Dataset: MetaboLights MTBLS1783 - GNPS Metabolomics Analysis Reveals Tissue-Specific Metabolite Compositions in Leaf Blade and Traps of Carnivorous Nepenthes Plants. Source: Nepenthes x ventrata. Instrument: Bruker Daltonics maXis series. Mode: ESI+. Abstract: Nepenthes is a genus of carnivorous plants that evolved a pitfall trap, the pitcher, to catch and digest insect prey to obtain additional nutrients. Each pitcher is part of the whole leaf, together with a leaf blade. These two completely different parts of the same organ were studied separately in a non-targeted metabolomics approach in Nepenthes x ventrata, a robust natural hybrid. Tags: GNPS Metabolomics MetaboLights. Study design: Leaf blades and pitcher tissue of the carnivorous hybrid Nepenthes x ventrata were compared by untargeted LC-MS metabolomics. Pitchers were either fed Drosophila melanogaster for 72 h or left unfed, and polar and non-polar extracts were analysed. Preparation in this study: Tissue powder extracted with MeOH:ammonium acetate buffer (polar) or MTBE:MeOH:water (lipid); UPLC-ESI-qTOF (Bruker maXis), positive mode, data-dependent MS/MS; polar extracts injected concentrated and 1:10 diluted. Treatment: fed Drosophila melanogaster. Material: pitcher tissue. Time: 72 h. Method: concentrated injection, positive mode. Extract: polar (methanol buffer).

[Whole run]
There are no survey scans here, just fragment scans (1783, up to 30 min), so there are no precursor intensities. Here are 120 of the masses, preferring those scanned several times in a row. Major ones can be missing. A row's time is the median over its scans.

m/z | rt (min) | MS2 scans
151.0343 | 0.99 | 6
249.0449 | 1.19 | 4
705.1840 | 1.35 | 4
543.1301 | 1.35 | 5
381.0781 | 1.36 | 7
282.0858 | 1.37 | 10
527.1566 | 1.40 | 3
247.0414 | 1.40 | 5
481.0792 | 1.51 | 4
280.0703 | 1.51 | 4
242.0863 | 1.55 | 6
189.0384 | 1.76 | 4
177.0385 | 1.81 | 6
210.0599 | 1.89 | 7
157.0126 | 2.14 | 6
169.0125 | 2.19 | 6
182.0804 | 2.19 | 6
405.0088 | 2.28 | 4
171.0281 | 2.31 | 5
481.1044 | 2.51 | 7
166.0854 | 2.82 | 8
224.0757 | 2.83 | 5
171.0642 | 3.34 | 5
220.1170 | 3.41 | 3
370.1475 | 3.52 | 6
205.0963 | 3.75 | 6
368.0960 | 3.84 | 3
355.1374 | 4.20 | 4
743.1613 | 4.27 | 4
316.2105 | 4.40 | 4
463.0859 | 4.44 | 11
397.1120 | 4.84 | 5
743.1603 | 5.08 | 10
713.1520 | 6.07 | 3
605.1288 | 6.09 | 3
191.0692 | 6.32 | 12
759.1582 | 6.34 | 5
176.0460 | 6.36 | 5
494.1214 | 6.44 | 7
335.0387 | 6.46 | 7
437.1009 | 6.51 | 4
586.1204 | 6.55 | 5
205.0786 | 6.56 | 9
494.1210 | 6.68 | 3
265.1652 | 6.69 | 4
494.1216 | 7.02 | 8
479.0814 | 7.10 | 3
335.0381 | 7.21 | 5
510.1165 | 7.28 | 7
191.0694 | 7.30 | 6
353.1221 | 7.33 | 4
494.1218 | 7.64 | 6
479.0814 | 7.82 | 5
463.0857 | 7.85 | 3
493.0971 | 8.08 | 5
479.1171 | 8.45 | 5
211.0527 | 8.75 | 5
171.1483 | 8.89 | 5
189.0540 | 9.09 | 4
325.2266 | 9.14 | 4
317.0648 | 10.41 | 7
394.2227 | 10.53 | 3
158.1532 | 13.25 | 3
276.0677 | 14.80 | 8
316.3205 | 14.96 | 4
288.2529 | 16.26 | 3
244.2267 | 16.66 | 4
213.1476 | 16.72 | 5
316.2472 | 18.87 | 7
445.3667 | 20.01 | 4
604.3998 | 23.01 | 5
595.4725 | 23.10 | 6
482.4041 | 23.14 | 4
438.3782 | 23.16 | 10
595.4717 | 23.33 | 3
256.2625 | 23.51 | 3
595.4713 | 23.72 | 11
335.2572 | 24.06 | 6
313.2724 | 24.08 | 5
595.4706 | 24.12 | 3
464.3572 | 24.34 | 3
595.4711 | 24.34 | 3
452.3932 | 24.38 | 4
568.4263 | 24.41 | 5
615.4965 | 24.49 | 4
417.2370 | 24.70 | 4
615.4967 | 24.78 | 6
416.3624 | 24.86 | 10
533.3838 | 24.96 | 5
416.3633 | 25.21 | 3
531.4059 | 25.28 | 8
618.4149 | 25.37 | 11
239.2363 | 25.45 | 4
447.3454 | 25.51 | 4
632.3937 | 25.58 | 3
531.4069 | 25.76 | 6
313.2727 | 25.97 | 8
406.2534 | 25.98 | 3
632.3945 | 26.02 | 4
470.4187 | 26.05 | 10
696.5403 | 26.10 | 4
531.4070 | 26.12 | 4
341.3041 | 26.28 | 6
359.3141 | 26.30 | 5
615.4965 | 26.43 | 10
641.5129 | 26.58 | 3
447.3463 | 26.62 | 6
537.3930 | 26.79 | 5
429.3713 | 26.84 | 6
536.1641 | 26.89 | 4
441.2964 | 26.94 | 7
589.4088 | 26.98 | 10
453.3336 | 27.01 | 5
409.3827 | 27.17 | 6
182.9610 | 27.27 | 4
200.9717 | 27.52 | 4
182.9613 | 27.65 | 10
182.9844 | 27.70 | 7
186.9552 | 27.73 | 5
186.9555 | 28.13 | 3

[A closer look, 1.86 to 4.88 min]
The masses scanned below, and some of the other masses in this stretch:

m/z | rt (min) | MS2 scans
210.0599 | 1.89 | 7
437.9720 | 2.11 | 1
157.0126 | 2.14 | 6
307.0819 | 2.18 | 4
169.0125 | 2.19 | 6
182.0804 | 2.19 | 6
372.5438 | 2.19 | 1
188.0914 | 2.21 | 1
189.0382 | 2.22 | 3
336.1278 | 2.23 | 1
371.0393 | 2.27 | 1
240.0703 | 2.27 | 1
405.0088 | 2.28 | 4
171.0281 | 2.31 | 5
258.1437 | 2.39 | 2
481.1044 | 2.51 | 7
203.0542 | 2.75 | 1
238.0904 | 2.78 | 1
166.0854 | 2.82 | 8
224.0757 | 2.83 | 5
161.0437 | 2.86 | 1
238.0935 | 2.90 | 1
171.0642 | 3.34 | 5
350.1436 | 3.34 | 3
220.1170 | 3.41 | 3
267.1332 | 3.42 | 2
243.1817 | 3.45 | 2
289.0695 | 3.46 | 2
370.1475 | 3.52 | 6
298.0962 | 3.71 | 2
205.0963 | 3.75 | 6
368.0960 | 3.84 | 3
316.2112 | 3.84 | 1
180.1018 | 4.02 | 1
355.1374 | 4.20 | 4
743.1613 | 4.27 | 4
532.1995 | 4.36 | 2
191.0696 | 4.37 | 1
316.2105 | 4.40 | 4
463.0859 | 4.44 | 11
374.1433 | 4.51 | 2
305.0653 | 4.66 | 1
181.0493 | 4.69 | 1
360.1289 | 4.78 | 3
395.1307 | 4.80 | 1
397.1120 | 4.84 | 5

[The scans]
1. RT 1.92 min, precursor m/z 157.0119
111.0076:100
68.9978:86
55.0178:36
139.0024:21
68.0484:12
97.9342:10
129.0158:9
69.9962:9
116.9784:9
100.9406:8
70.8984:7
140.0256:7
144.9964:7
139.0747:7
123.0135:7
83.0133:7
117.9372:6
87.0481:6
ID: Ion C6H5O5+, likely [M+H]+ of C6H4O5; structure open. A better scan would help confirm this. Estimated probability 0.75.
Chance of each structure for C6H8O7 [M+H-2H2O]+: Citric acid, O=C(O)CC(O)(CC(=O)O)C(=O)O: 0.12; something else: 0.88
Peak assignments: 111.0076 = C5H3O3+ (loss of CH2O2); 83.0133 = C4H3O2+ (loss of C2H2O3); 68.9978 = C3HO2+ (loss of C3H4O3); 55.0178 = C3H3O+ (loss of C3H2O4)

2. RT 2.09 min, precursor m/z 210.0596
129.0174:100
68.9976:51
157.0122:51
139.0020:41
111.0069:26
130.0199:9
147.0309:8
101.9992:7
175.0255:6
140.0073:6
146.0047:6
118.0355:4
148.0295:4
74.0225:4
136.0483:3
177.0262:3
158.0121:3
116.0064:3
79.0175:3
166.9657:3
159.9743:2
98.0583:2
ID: [M+NH4]+ of C6H8O7, probably Citric acid, O=C(O)CC(O)(CC(=O)O)C(=O)O. Estimated probability 0.82.
Chance of each structure for C6H8O7 [M+NH4]+: Citric acid, O=C(O)CC(O)(CC(=O)O)C(=O)O: 0.82; something else: 0.18
Peak assignments: 157.0122 = C6H5O5+ (loss of 2 H2O + NH3); 129.0174 = C5H5O4+; 111.0069 = C5H3O3+; 68.9976 = C3HO2+

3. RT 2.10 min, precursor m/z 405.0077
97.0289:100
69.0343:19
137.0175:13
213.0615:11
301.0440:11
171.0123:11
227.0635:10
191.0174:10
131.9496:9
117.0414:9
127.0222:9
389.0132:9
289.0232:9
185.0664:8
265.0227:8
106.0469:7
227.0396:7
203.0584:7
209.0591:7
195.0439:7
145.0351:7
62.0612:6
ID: [M+H]+ of C9H14N2O12P2, probably Uridine 5'-diphosphate, O=c1ccn(C2OC(COP(=O)(O)OP(=O)(O)O)C(O)C2O)c(=O)[nH]1. Estimated probability 0.78.
Chance of each structure for C9H14N2O12P2 [M+H]+: Uridine 5'-diphosphate, O=c1ccn(C2OC(COP(=O)(O)OP(=O)(O)O)C(O)C2O)c(=O)[nH]1: 0.78; O=c1[nH]cc(C2OC(COP(=O)(O)OP(=O)(O)O)C(O)C2O)c(=O)[nH]1: 0.05; O=c1cc(P(=O)(O)O)n(C2OC(COP(=O)(O)O)C(O)C2O)c(=O)[nH]1: 0.05; something else: 0.12
Peak assignments: 301.0440 = C7H14N2O9P+ (loss of C2HO3P); 289.0232 = C7H15O8P2+ (loss of C2N2O4); 227.0396 = C6H11O9+ (loss of C3H4N2O3P2); 203.0584 = C7H12N2O3P+; 191.0174 = C6H7O7+; 97.0289 = C5H5O2+; 69.0343 = C4H5O+

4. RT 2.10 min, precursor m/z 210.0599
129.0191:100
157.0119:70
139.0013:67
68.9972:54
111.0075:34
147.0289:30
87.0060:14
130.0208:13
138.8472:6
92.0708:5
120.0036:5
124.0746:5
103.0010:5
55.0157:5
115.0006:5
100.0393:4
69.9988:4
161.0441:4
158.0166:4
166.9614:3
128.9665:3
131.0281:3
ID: [M+NH4]+ of C6H8O7, probably Citric acid, O=C(O)CC(O)(CC(=O)O)C(=O)O. Estimated probability 0.82. Likely class: Carboxylic acids and derivatives.
Chance of each structure for C6H8O7 [M+NH4]+: Citric acid, O=C(O)CC(O)(CC(=O)O)C(=O)O: 0.82; something else: 0.18
Peak assignments: 157.0119 = C6H5O5+ (loss of 2 H2O + NH3); 147.0289 = C5H7O5+ (loss of CH5NO2); 111.0075 = C5H3O3+; 68.9972 = C3HO2+

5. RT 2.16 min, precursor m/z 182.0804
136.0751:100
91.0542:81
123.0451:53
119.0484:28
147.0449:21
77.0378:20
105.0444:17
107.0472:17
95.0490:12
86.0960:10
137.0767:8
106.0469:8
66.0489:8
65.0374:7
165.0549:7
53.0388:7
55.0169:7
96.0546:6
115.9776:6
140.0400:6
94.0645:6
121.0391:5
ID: [M+H]+ of C9H11NO3, probably Tyrosine, NC(Cc1ccc(O)cc1)C(=O)O. Estimated probability 0.88.
Chance of each structure for C9H11NO3 [M+H]+: Tyrosine, NC(Cc1ccc(O)cc1)C(=O)O: 0.88; something else: 0.12
Peak assignments: 165.0549 = C9H9O3+ (loss of NH3); 136.0751 = C8H10NO+ tyrosine immonium; 119.0484 = C8H7O+ (loss of CH5NO2); 95.0490 = C6H7O+ (*c1ccc(O)cc1); 94.0645 = C6H8N+ (loss of C3H4O3); 91.0542 = C7H7+ benzyl/tropylium; 77.0378 = C6H5+ phenyl; 65.0374 = C5H5+ (loss of C4H7NO3); 55.0169 = C3H3O+ (loss of C6H9NO2); 53.0388 = C4H5+ (loss of C5H7NO3)

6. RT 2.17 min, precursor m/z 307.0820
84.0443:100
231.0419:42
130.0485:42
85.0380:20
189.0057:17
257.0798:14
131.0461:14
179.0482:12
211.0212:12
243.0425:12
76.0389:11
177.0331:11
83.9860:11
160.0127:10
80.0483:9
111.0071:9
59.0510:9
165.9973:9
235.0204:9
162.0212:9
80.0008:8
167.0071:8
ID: Small ions: 111.0071 C5H3O3+, 84.0443 C4H6NO+, 76.0389 C2H6NO2+.

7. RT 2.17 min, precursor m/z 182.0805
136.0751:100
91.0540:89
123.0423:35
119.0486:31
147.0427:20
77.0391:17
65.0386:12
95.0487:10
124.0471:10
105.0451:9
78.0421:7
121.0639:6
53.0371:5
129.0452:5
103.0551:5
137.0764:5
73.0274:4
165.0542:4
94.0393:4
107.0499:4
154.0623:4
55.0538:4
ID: [M+H]+ of C9H11NO3, probably Tyrosine, NC(Cc1ccc(O)cc1)C(=O)O. Estimated probability 0.89. Likely class: Carboxylic acids and derivatives.
Chance of each structure for C9H11NO3 [M+H]+: Tyrosine, NC(Cc1ccc(O)cc1)C(=O)O: 0.89; something else: 0.11
Peak assignments: 165.0542 = C9H9O3+ (loss of NH3); 147.0427 = C9H7O2+ (loss of H2O + NH3); 136.0751 = C8H10NO+ tyrosine immonium; 121.0639 = C8H9O+ (loss of CH3NO2); 119.0486 = C8H7O+ (loss of CH5NO2); 95.0487 = C6H7O+ (*c1ccc(O)cc1); 91.0540 = C7H7+ benzyl/tropylium; 77.0391 = C6H5+ phenyl; 73.0274 = C3H5O2+ (loss of C6H7NO); 65.0386 = C5H5+ (loss of C4H7NO3); 55.0538 = C4H7+ (loss of C5H5NO3)

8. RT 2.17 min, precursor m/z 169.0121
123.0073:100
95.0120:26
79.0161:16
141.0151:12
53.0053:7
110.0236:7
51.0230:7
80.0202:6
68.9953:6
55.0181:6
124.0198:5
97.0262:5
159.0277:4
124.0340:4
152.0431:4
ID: Ion C7H5O5+, likely [M+H]+ of C7H4O5; structure open. A better scan would help confirm this. Estimated probability 0.88.
Chance of each structure for C7H4O5 [M+H]+: 3-(2,5-dioxofuran-3-yl)prop-2-enoic acid, O=C(O)C=CC1=CC(=O)OC1=O: 0.17; 6-formyl-4-oxopyran-2-carboxylic acid, O=Cc1cc(=O)cc(C(=O)O)o1: 0.06; O=Cc1cc(C(=O)O)oc(=O)c1 (in silico): 0.04; O=Cc1ccc(C(=O)O)oc1=O (in silico): 0.03; something else: 0.70
Peak assignments: 95.0120 = C5H3O2+ (loss of C2H2O3); 55.0181 = C3H3O+ (loss of C4H2O4); 51.0230 = C4H3+ (loss of C3H2O5)

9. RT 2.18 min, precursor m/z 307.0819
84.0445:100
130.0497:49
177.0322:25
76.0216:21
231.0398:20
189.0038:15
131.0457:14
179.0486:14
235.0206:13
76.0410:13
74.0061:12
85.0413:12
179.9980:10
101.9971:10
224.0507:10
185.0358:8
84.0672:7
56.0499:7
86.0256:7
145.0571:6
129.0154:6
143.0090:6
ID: Small ions: 130.0497 C5H8NO3+, 84.0445 C4H6NO+, 56.0499 C3H6N+.

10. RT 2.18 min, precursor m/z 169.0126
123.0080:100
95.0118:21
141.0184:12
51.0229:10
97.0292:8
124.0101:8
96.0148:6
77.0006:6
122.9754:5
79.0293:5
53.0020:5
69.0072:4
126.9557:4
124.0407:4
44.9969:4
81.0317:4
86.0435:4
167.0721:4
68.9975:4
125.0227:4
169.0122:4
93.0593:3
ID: Ion C7H5O5+, likely [M+H]+ of C7H4O5; structure open. Estimated probability 0.85.
Chance of each structure for C7H4O5 [M+H]+: 6-hydroxy-3,4-dioxocyclohexa-1,5-diene-1-carboxylic acid, O=C(O)C1=CC(=O)C(=O)C=C1O: 0.09; O=C(O)c1ccc(O)c2ooc12: 0.08; 6-formyl-4-oxopyran-2-carboxylic acid, O=Cc1cc(=O)cc(C(=O)O)o1: 0.03; 3-(2,5-dioxofuran-3-yl)prop-2-enoic acid, O=C(O)C=CC1=CC(=O)OC1=O: 0.03; something else: 0.77
Peak assignments: 169.0122 = C7H5O5+ precursor; 141.0184 = C6H5O4+ (loss of CO); 95.0118 = C5H3O2+ (loss of C2H2O3); 53.0020 = C3HO+ (loss of C4H4O4); 51.0229 = C4H3+ (loss of C3H2O5); 44.9969 = CHO2+ (loss of C6H4O3)

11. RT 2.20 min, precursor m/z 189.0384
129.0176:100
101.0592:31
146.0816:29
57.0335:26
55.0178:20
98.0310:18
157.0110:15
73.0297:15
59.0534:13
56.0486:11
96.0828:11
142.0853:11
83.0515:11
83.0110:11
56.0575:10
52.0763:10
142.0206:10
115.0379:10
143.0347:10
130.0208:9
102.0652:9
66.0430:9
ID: Ion C7H9O6+, likely [M+H]+ of C7H8O6; structure open. Estimated probability 0.73.
Chance of each structure for C7H8O6 [M+H]+: 2-methoxycarbonyl-4-oxooxolane-3-carboxylic acid, COC(=O)C1OCC(=O)C1C(=O)O: 0.04; 2-(4-hydroxy-3-methoxy-5-oxo-2H-furan-2-yl)acetic acid, COC1=C(O)C(=O)OC1CC(=O)O: 0.04; 6-methoxy-2,4,5-trioxohexanoic acid, COCC(=O)C(=O)CC(=O)C(=O)O: 0.03; something else: 0.89
Peak assignments: 129.0176 = C5H5O4+ (loss of C2H4O2); 115.0379 = C5H7O3+ (loss of C2H2O3); 101.0592 = C5H9O2+ (loss of C2O4); 57.0335 = C3H5O+ (loss of C4H4O5); 55.0178 = C3H3O+ (loss of C4H6O5)

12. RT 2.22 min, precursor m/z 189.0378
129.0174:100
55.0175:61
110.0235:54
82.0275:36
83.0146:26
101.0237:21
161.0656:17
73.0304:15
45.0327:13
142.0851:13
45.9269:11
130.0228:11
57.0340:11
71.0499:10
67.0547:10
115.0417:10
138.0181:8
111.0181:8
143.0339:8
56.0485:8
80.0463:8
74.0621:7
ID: Best ion formula, uncertain: C7H9O6+. Estimated probability 0.59.
Peak assignments: 143.0339 = C6H7O4+ (loss of CH2O2); 129.0174 = C5H5O4+ (loss of C2H4O2); 101.0237 = C4H5O3+ (loss of C3H4O3); 71.0499 = C4H7O+ (loss of C3H2O5); 67.0547 = C5H7+ (loss of C2H2O6); 57.0340 = C3H5O+ (loss of C4H4O5); 55.0175 = C3H3O+ (loss of C4H6O5); 45.0327 = C2H5O+ (loss of C5H4O5)

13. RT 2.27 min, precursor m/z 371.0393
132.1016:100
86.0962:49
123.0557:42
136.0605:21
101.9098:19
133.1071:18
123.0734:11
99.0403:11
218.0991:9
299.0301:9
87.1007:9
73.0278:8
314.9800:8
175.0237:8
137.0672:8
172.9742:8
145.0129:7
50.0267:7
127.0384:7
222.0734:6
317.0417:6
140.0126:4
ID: Small ions: 86.0962 C5H12N+, 73.0278 C3H5O2+.

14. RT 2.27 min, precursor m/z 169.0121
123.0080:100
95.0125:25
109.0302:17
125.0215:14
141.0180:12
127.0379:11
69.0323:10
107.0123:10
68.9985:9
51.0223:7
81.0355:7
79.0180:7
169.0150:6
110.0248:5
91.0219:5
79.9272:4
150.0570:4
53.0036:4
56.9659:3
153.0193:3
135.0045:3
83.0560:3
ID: Ion C7H5O5+, likely [M+H]+ of C7H4O5; structure open. A better scan would help confirm this. Estimated probability 0.88.
Chance of each structure for C7H4O5 [M+H]+: 3-(2,5-dioxofuran-3-yl)prop-2-enoic acid, O=C(O)C=CC1=CC(=O)OC1=O: 0.17; 6-formyl-4-oxopyran-2-carboxylic acid, O=Cc1cc(=O)cc(C(=O)O)o1: 0.06; O=Cc1cc(C(=O)O)oc(=O)c1 (in silico): 0.04; O=Cc1ccc(C(=O)O)oc1=O (in silico): 0.03; something else: 0.70
Peak assignments: 141.0180 = C6H5O4+ (loss of CO); 95.0125 = C5H3O2+ (loss of C2H2O3); 79.0180 = C5H3O+ (loss of C2H2O4); 69.0323 = C4H5O+ (loss of C3O4); 51.0223 = C4H3+ (loss of C3H2O5)

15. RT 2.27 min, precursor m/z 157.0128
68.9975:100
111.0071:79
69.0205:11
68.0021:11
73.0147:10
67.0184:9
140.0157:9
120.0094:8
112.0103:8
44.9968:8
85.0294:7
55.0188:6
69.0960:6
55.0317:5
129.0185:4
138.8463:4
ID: Ion C6H5O5+, likely [M+H]+ of C6H4O5; structure open. A better scan would help confirm this. Estimated probability 0.82.
Chance of each structure for C6H4O5 [M+H]+: 4-hydroxy-6-oxopyran-2-carboxylic acid, O=C(O)c1cc(O)cc(=O)o1: 0.19; 2-hydroxy-6-oxopyran-4-carboxylic acid, O=C(O)c1cc(O)oc(=O)c1: 0.08; something else: 0.73
Peak assignments: 129.0185 = C5H5O4+ (loss of CO); 111.0071 = C5H3O3+ (loss of CH2O2); 68.9975 = C3HO2+ (loss of C3H4O3); 67.0184 = C4H3O+ (loss of C2H2O4); 44.9968 = CHO2+ (loss of C5H4O3)

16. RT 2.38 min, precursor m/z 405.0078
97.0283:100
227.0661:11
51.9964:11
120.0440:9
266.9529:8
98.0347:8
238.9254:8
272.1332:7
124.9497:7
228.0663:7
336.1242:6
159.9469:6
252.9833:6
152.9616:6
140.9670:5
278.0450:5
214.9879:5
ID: [M+H]+ of C9H14N2O12P2; probably Uridine 5'-diphosphate, O=c1ccn(C2OC(COP(=O)(O)OP(=O)(O)O)C(O)C2O)c(=O)[nH]1 or a near isomer. Estimated probability 0.88.
Chance of each structure for C9H14N2O12P2 [M+H]+: Uridine 5'-diphosphate, O=c1ccn(C2OC(COP(=O)(O)OP(=O)(O)O)C(O)C2O)c(=O)[nH]1: 0.39; O=c1ccn(C2OC(COP(=O)(O)O)C(OP(=O)(O)O)C2O)c(=O)[nH]1: 0.05; something else: 0.56
Peak assignments: 238.9254 = C3HN2O7P2+ (loss of C6H14O5); 120.0440 = C7H6NO+; 97.0283 = C5H5O2+

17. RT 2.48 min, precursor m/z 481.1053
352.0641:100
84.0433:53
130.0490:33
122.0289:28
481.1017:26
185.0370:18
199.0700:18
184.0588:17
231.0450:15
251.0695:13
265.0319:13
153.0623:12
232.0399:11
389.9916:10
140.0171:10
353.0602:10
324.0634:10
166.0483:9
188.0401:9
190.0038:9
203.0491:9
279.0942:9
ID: Neutral losses: C5H7NO3 to 352.0641. Small ions: 130.0490 C5H8NO3+.

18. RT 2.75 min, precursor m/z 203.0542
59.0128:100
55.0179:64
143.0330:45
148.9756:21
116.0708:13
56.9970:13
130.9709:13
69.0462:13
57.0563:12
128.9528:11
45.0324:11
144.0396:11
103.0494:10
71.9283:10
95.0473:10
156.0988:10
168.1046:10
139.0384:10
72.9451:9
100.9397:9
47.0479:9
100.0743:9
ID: The ion is C8H11O6+. Estimated probability 0.95.
Chance of each structure for C8H10O6 [M+H]+: 3,5-dioxooctanedioic acid, O=C(O)CCC(=O)CC(=O)CC(=O)O: 0.10; O=C1OC(C(O)CO)C2=C1OCCO2: 0.06; something else: 0.84
Peak assignments: 143.0330 = C6H7O4+ (loss of C2H4O2); 139.0384 = C7H7O3+ (loss of CH2O2 + H2O); 59.0128 = C2H3O2+ (loss of C6H8O4); 56.9970 = C2HO2+ (loss of C6H10O4); 55.0179 = C3H3O+ (loss of C5H8O5); 45.0324 = C2H5O+ (loss of C6H6O5)

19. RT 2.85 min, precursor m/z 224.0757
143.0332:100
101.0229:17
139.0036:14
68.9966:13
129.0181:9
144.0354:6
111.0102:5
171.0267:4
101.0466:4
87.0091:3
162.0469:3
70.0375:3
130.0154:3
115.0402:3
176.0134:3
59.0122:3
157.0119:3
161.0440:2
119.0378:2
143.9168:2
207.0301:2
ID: Ion C7H14NO7+, likely [M+NH4]+ of C7H10O7; structure open. Estimated probability 0.96.
Chance of each structure for C7H10O7 [M+NH4]+: 3-Hydroxy-3-(methoxycarbonyl)pentanedioic acid, COC(=O)C(O)(CC(=O)O)CC(=O)O: 0.11; 2-hydroxy-2-(2-methoxy-2-oxoethyl)butanedioic acid, COC(=O)CC(O)(CC(=O)O)C(=O)O: 0.08; something else: 0.81
Peak assignments: 143.0332 = C6H7O4+; 129.0181 = C5H5O4+; 101.0229 = C4H5O3+ (loss of C3H9NO4); 68.9966 = C3HO2+

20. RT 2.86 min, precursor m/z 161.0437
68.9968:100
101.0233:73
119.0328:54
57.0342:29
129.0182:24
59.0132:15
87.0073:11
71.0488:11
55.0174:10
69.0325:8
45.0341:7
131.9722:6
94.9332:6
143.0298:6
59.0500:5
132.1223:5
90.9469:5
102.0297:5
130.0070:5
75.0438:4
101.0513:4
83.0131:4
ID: Ion C6H9O5+, likely [M+H]+ of C6H8O5; structure open. Estimated probability 0.92.
Chance of each structure for C6H8O5 [M+H]+: Dimethyl 2-oxosuccinate, COC(=O)CC(=O)C(=O)OC: 0.16; 5-methoxy-3,5-dioxopentanoic acid, COC(=O)CC(=O)CC(=O)O: 0.06; 3-O-acetyl 1-O-methyl propanedioate, COC(=O)CC(=O)OC(C)=O: 0.03; something else: 0.75
Peak assignments: 129.0182 = C5H5O4+ (loss of CH4O); 119.0328 = C4H7O4+ (loss of C2H2O); 101.0233 = C4H5O3+ (loss of C2H4O2); 87.0073 = C3H3O3+ (loss of C3H6O2); 83.0131 = C4H3O2+ (loss of C2H6O3); 75.0438 = C3H7O2+ (loss of C3H2O3); 71.0488 = C4H7O+ (loss of C2H2O4); 69.0325 = C4H5O+ (loss of C2H4O4); 68.9968 = C3HO2+ (loss of C3H8O3); 59.0500 = C3H7O+ (loss of C3H2O4); 59.0132 = C2H3O2+ (loss of C4H6O3); 57.0342 = C3H5O+ (loss of C3H4O4); 55.0174 = C3H3O+ (loss of C3H6O4); 45.0341 = C2H5O+ (loss of C4H4O4)

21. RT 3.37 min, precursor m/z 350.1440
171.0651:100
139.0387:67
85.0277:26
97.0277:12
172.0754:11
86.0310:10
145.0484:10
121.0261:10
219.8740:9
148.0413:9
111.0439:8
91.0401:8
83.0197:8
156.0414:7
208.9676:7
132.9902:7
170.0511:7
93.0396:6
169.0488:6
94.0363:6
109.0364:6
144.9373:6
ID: Ion C14H24NO9+, likely [M+NH4]+ of C14H20O9; structure open. Estimated probability 0.93.
Chance of each structure for C14H20O9 [M+NH4]+: Koaburaside, COc1cc(OC2OC(CO)C(O)C(O)C2O)cc(OC)c1O: 0.23; Leonuriside A, COc1cc(O)cc(OC)c1OC1OC(CO)C(O)C(O)C1O: 0.10; COc1ccc(O)c(OC2OC(CO)C(O)C(O)C2O)c1OC: 0.05; something else: 0.62
Peak assignments: 172.0754 = C11H10NO+; 171.0651 = C8H11O4+ (loss of C6H13NO5); 169.0488 = C8H9O4+ (loss of C6H15NO5); 145.0484 = C6H9O4+; 139.0387 = C7H7O3+; 111.0439 = C6H7O2+; 97.0277 = C5H5O2+; 85.0277 = C4H5O2+

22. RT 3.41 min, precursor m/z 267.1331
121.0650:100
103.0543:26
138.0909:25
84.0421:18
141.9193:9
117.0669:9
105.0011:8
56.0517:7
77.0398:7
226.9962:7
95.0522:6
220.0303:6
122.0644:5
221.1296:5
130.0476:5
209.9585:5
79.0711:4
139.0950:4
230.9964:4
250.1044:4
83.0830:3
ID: [M+H]+ of C13H18N2O4; best candidate, uncertain: gamma-glutamyltyramine, NC(CCC(=O)NCCc1ccc(O)cc1)C(=O)O. A better scan would help confirm this. Estimated probability 0.63.
Chance of each structure for C13H18N2O4 [M+H]+: gamma-glutamyltyramine, NC(CCC(=O)NCCc1ccc(O)cc1)C(=O)O: 0.63; NC(=O)CCC(NCCc1ccc(O)cc1)C(=O)O: 0.04; something else: 0.33
Peak assignments: 138.0909 = C8H12NO+ (loss of C5H7NO3); 121.0650 = C8H9O+ (loss of C5H10N2O3); 103.0543 = C8H7+ (loss of C5H12N2O4)

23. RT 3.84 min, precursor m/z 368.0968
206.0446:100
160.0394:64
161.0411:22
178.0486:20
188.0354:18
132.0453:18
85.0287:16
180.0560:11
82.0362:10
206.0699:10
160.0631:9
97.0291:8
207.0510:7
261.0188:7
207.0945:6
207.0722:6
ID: Ion C16H18NO9+, likely [M+H]+ of C16H17NO9; structure open. Estimated probability 0.94.
Chance of each structure for C16H17NO9 [M+H]+: Xanthurenate-8-O-glucoside, O=C(O)c1cc(O)c2cccc(OC3OC(CO)C(O)C(O)C3O)c2n1: 0.15; something else: 0.85
Peak assignments: 206.0446 = C10H8NO4+ (loss of C6H10O5); 180.0560 = C13H8O+•; 178.0486 = C9H8NO3+ (loss of C7H10O6); 160.0394 = C9H6NO2+; 97.0291 = C5H5O2+; 85.0287 = C4H5O2+

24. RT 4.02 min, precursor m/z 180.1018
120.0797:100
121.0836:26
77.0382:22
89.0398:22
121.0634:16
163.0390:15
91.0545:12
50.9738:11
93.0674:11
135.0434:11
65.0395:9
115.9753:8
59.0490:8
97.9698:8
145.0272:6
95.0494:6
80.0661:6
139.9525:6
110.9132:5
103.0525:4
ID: Ion C10H14NO2+, likely [M+H]+ of C10H13NO2; structure open. Estimated probability 0.93.
Chance of each structure for C10H13NO2 [M+H]+: Methyl l-phenylalaninate, COC(=O)C(N)Cc1ccccc1: 0.29; something else: 0.71
Peak assignments: 135.0434 = C8H7O2+ (loss of C2H7N); 121.0634 = C8H9O+ (loss of C2H5NO); 120.0797 = C8H10N+ (loss of C2H4O2); 95.0494 = C6H7O+ (loss of C4H7NO); 91.0545 = C7H7+ (loss of C3H7NO2); 77.0382 = C6H5+ (loss of C4H9NO2); 59.0490 = C3H7O+ (loss of C7H7NO)

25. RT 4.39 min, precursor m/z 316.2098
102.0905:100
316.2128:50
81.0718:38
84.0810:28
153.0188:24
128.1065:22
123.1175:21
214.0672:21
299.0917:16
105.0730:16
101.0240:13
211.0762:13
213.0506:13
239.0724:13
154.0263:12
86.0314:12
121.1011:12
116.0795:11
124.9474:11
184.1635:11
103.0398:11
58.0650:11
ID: Ion C16H30NO5+, likely [M+H]+ of C16H29NO5; structure open. A better scan would help confirm this. Estimated probability 0.77.
Chance of each structure for C16H29NO5 [M+H]+: COC(=O)CCC(=O)OCCN1C(C)(C)CC(O)CC1(C)C: 0.24; something else: 0.76
Peak assignments: 316.2128 = C16H30NO5+ precursor; 154.0263 = C7H6O4+•; 153.0188 = C7H5O4+; 128.1065 = C7H14NO+ (loss of C9H16O4); 123.1175 = C9H15+ (loss of C7H15NO5); 121.1011 = C9H13+ (loss of C7H17NO5); 102.0905 = C5H12NO+; 101.0240 = C4H5O3+; 84.0810 = C5H10N+; 58.0650 = C3H8N+

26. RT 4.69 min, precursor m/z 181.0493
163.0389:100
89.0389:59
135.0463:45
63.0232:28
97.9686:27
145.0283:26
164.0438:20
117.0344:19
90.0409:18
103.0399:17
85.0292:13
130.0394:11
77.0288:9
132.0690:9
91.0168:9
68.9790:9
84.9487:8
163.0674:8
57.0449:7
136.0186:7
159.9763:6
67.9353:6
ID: The ion is C9H9O4+. May be an in-source fragment. Estimated probability 1.00.
Peak assignments: 163.0389 = C9H7O3+ (loss of H2O); 145.0283 = C9H5O2+ (loss of 2 H2O); 89.0389 = C7H5+ (loss of C2H4O4); 85.0292 = C4H5O2+ (loss of C5H4O2); 63.0232 = C5H3+ (loss of C4H6O4)

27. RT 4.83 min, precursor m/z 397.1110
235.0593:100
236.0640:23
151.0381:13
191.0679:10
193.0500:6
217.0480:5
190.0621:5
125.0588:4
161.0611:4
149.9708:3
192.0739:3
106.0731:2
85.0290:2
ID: Ion C18H21O10+, likely [M+H]+ of C18H20O10; structure open. Estimated probability 0.97.
Chance of each structure for C18H20O10 [M+H]+: Cc1cc(OC2OC(CO)C(O)C(O)C2O)cc2oc(CC(=O)O)cc(=O)c12 (in silico): 0.09; Cc1cc(O)cc2oc(CC(=O)OC3OC(CO)C(O)C(O)C3O)cc(=O)c12 (in silico): 0.03; something else: 0.88
Peak assignments: 235.0593 = C12H11O5+ (loss of C6H10O5); 217.0480 = C12H9O4+ (loss of C6H12O6); 193.0500 = C10H9O4+; 151.0381 = C8H7O3+

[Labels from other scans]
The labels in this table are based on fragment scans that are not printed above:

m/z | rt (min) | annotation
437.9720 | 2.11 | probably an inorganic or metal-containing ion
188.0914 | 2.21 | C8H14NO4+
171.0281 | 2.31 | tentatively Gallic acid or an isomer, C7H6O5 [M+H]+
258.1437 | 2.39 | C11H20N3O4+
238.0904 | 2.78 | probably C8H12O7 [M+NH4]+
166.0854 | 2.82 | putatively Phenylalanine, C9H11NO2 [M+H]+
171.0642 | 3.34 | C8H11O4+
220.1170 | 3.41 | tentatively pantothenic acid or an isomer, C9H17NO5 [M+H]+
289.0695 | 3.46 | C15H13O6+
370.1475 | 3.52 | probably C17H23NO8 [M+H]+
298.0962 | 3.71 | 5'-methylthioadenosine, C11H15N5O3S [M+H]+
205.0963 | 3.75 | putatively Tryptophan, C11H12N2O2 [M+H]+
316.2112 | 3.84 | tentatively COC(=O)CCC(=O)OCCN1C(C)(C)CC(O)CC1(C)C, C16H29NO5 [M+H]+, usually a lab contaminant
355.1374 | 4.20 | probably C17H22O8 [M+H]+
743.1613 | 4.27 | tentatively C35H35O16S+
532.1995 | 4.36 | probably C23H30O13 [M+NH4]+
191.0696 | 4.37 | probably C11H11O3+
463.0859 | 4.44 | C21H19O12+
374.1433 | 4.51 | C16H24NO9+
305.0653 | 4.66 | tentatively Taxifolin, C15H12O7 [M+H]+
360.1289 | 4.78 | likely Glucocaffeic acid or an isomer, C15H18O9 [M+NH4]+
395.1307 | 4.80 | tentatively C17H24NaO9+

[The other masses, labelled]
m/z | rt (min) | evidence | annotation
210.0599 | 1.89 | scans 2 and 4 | likely Citric acid, C6H8O7 [M+NH4]+
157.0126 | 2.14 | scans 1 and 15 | probably C6H4O5 [M+H]+
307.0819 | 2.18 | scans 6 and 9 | unknown
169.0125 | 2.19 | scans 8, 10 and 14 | probably C7H4O5 [M+H]+
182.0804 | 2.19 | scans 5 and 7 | likely Tyrosine, C9H11NO3 [M+H]+
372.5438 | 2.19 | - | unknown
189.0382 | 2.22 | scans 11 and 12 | probably C7H8O6 [M+H]+
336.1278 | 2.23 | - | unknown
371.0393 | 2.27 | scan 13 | unknown
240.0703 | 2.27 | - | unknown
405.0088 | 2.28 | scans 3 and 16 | likely Uridine 5'-diphosphate, C9H14N2O12P2 [M+H]+
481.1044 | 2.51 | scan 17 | unknown
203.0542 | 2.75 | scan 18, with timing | probably [M+H-H2O]+ of the molecule that gives 238.0904 (C8H12O7)
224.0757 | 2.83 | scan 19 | probably C7H10O7 [M+NH4]+
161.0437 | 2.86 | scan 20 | probably C6H8O5 [M+H]+
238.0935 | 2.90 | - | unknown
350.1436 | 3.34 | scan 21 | probably C14H20O9 [M+NH4]+
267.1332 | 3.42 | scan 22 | tentatively gamma-glutamyltyramine, C13H18N2O4 [M+H]+
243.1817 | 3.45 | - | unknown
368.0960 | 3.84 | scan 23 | probably C16H17NO9 [M+H]+
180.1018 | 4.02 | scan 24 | probably C10H13NO2 [M+H]+
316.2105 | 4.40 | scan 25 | probably C16H29NO5 [M+H]+
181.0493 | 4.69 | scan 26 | C9H9O4+
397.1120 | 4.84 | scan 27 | probably C18H20O10 [M+H]+

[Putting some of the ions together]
- At 2.78 min, 2 masses probably come from one molecule, C8H12O7: 238.0904 [M+NH4]+ and 203.0542 [M+H-H2O]+.